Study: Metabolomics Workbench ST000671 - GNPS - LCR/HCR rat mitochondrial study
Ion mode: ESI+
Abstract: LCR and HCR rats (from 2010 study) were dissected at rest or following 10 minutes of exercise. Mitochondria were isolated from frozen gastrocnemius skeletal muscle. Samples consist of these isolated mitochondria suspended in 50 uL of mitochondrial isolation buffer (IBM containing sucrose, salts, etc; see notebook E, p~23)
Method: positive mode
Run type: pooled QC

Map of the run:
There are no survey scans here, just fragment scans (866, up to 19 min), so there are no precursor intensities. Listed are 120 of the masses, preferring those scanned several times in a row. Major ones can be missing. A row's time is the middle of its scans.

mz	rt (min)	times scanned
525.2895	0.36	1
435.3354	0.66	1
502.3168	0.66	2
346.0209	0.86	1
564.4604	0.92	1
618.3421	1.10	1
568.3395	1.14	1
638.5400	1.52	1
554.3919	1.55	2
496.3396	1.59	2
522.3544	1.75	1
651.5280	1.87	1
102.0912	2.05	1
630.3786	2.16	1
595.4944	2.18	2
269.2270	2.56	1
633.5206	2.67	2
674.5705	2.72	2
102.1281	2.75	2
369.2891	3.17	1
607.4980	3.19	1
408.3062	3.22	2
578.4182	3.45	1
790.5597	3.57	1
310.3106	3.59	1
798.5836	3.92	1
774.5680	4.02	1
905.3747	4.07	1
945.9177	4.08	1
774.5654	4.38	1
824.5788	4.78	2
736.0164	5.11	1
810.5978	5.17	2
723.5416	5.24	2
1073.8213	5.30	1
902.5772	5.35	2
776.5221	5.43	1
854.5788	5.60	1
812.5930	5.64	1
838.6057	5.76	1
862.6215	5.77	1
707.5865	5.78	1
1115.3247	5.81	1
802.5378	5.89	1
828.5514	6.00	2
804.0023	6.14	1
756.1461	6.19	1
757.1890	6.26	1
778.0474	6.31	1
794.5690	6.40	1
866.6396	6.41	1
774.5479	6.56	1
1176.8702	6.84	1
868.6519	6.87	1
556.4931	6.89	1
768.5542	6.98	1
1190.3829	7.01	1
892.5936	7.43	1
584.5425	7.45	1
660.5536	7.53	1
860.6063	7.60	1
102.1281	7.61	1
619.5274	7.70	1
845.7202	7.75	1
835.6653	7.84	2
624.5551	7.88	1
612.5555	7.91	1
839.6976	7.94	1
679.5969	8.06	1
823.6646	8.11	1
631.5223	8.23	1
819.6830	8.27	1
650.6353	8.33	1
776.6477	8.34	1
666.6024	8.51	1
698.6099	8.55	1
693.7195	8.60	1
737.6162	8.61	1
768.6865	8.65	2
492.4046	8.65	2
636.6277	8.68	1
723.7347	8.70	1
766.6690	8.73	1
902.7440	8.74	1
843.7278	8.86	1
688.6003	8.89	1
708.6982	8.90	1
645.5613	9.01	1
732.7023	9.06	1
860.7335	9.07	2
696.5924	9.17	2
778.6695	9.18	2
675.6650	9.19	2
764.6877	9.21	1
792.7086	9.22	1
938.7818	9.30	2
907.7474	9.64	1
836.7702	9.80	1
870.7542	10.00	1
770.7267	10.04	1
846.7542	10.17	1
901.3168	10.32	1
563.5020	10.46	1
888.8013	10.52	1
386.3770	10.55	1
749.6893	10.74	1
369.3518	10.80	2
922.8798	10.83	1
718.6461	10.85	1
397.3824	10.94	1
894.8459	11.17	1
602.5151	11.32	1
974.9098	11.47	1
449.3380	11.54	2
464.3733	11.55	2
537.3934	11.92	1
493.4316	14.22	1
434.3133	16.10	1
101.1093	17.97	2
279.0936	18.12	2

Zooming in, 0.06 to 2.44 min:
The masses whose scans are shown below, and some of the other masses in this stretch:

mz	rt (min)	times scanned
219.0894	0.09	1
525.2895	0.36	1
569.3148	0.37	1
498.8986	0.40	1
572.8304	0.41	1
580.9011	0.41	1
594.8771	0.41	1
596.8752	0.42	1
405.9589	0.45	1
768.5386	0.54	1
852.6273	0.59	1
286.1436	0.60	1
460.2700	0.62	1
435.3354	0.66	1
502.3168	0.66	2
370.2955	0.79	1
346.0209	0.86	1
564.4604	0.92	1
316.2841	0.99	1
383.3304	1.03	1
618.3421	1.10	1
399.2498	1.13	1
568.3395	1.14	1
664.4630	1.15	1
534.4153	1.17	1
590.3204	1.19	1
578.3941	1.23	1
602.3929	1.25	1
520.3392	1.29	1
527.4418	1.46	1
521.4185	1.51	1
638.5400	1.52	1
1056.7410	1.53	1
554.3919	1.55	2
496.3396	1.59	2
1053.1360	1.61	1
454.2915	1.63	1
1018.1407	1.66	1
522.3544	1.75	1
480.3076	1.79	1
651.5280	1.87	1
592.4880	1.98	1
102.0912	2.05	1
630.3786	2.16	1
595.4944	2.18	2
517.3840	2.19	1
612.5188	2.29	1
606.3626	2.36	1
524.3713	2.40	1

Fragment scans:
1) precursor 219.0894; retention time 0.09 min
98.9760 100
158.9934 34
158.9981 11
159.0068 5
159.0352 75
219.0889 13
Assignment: Reads as metal adduct ion.

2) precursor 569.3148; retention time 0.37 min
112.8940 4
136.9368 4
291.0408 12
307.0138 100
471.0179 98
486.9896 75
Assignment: Tentative composition C24H50NaO13+. This ion alone may not settle the call.

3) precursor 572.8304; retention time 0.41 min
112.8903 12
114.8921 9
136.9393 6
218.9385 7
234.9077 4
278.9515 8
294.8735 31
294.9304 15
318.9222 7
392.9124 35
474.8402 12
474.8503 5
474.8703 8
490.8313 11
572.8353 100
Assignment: Reads as inorganic or metal-containing ion.

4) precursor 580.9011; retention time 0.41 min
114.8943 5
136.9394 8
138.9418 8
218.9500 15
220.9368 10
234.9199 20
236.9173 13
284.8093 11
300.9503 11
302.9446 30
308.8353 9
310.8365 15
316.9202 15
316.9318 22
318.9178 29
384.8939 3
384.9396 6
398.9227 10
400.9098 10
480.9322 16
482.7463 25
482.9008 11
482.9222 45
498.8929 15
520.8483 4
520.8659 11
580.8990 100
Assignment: Reads as inorganic or metal-containing ion.

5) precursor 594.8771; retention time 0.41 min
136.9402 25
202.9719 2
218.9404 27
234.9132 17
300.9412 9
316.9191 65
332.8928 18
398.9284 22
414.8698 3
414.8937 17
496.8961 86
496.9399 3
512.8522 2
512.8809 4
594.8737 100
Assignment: Reads as inorganic or metal-containing ion.

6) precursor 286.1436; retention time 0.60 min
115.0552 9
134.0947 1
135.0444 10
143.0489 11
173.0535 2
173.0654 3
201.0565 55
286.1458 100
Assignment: Neutral formula C17H19NO3 ([M+H]+); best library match Piperine, SMILES O=C(C=CC=Cc1ccc2c(c1)OCO2)N1CCCCC1.
Peak formulas, by exact mass:
  115.0552 = C9H7+
  135.0444 = C8H7O2+
  143.0489 = C10H7O+
  286.1458 = C17H20NO3+ (precursor)

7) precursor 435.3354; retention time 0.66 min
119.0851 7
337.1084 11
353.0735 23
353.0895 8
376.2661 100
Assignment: Formula candidates: C29H43N2O+, score 0.13.

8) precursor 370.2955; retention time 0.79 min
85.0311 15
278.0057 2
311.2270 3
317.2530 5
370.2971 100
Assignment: Tentative composition C21H40NO4+.

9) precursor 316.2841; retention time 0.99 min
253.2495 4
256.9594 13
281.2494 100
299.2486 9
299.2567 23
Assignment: Likely formula C18H34O3 ([M+NH4]+, ion C18H38NO3+).
Peak formulas, by exact mass:
  281.2494 = C18H33O2+ (loss of H2O + NH3)

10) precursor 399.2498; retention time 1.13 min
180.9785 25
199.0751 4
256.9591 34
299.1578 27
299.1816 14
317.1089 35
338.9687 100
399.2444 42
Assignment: Tentative composition C18H40O7P+. Some main peaks are unassigned, so the spectrum may be mixed.

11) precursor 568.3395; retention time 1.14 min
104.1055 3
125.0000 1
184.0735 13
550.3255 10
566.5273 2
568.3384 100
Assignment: Tentative composition C30H51NO7P+. This ion alone may not settle the call.

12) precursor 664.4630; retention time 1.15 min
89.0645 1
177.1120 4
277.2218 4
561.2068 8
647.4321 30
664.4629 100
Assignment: Composition C34H66NO11+; not identified further. A better scan would help confirm this.

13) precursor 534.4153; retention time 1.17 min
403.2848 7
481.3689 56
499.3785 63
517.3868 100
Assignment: Tentative composition C32H56NO5+.
Peak formulas, by exact mass:
  403.2848 = C25H39O4+
  481.3689 = C32H49O3+ (loss of 2 H2O + NH3)
  499.3785 = C32H51O4+ (loss of H2O + NH3)

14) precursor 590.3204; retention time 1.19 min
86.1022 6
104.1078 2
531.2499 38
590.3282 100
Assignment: A weak lead: LPC 22:6, C30H50NO7P, [M+Na]+.
Peak formulas, by exact mass:
  104.1078 = C5H14NO+
  531.2499 = C27H41NaO7P+ (loss of C3H9N)
  590.3282 = C30H50NNaO7P+ (precursor)

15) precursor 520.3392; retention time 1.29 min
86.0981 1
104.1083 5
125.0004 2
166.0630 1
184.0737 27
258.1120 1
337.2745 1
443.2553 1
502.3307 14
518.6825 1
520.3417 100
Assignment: LPC 18:2, C26H50NO7P, [M+H]+; lysophosphatidylcholine by its class-specific fragments. Double-bond position and branching are not determined.
Peak formulas, by exact mass:
  104.1083 = C5H14NO+
  125.0004 = C2H6O4P+
  184.0737 = C5H15NO4P+
  337.2745 = C21H37O3+
  502.3307 = C26H49NO6P+ (loss of H2O)
  520.3417 = C26H51NO7P+ (precursor)

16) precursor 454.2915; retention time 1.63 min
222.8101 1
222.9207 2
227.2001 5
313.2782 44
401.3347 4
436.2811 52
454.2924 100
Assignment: Tentative composition C21H45NO7P+. A better scan would help confirm this.

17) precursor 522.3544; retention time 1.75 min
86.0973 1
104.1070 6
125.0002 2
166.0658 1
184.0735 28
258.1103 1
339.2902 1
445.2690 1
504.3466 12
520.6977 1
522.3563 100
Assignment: LPC 18:1, C26H52NO7P, [M+H]+; lysophosphatidylcholine by its class-specific fragments. The chain is known only by its carbons and double bonds.
Peak formulas, by exact mass:
  86.0973 = C5H12N+
  104.1070 = C5H14NO+
  125.0002 = C2H6O4P+
  184.0735 = C5H15NO4P+
  339.2902 = C21H39O3+
  504.3466 = C26H51NO6P+ (loss of H2O)
  522.3563 = C26H53NO7P+ (precursor)

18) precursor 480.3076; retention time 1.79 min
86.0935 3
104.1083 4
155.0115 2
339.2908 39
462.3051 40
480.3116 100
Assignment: Level 3: LPE 18:1 | C23H46NO7P | [M+H]+. The chain is known only by its carbons and double bonds.
Peak formulas, by exact mass:
  155.0115 = C3H8O5P+
  339.2908 = C21H39O3+
  480.3116 = C23H47NO7P+ (precursor)

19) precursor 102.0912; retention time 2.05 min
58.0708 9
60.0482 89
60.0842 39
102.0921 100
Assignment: Tentative composition C5H12NO+.

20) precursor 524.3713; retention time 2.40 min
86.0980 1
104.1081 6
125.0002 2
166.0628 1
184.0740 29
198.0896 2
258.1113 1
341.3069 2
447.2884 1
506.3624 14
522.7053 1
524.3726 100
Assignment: LPC 18:0, C26H54NO7P, [M+H]+; lysophosphatidylcholine by its class-specific fragments.
Peak formulas, by exact mass:
  104.1081 = C5H14NO+
  125.0002 = C2H6O4P+
  184.0740 = C5H15NO4P+
  198.0896 = C6H17NO4P+
  341.3069 = C21H41O3+
  506.3624 = C26H53NO6P+ (loss of H2O)
  524.3726 = C26H55NO7P+ (precursor)

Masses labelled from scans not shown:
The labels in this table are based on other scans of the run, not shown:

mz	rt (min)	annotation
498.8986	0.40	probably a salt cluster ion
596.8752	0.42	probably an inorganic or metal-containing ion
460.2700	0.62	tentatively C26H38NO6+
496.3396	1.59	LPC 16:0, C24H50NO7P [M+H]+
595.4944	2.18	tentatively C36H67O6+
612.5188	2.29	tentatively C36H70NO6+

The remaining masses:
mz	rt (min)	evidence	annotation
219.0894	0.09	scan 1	probably a metal adduct ion
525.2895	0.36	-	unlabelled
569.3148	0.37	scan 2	tentatively C24H50NaO13+
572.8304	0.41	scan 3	probably an inorganic or metal-containing ion
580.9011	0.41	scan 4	probably an inorganic or metal-containing ion
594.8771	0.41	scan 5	probably an inorganic or metal-containing ion
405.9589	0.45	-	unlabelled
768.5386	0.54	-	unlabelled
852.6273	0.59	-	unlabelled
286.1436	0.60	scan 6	putatively Piperine, C17H19NO3 [M+H]+
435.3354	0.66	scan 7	unlabelled
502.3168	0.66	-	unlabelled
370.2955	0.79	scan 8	tentatively C21H40NO4+
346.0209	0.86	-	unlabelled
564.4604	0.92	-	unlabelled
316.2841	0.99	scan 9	probably C18H34O3 [M+NH4]+
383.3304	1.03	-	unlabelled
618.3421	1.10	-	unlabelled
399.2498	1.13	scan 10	tentatively C18H40O7P+ (the spectrum may be mixed)
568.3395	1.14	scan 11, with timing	probably [M+H]+ of the molecule that gives 590.3204 (tentatively LPC 22:6)
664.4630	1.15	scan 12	probably C34H66NO11+
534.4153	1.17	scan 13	tentatively C32H56NO5+
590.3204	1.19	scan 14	tentatively LPC 22:6, C30H50NO7P [M+Na]+
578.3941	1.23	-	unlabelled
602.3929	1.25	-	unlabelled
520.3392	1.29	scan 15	LPC 18:2, C26H50NO7P [M+H]+
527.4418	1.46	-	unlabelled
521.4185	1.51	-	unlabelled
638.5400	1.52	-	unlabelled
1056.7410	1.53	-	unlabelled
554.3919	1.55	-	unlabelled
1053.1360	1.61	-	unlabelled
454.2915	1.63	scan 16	tentatively C21H45NO7P+
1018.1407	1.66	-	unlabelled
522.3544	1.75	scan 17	LPC 18:1, C26H52NO7P [M+H]+
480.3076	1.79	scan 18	LPE 18:1, C23H46NO7P [M+H]+
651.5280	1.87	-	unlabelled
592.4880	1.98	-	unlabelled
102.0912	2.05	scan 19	tentatively C5H12NO+
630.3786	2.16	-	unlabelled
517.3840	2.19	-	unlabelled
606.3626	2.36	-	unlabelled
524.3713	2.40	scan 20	LPC 18:0, C26H54NO7P [M+H]+

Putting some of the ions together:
- At 1.19 min, 2 masses probably come from one molecule, tentatively LPC 22:6 (C30H50NO7P): 590.3204 [M+Na]+ and 568.3395 [M+H]+.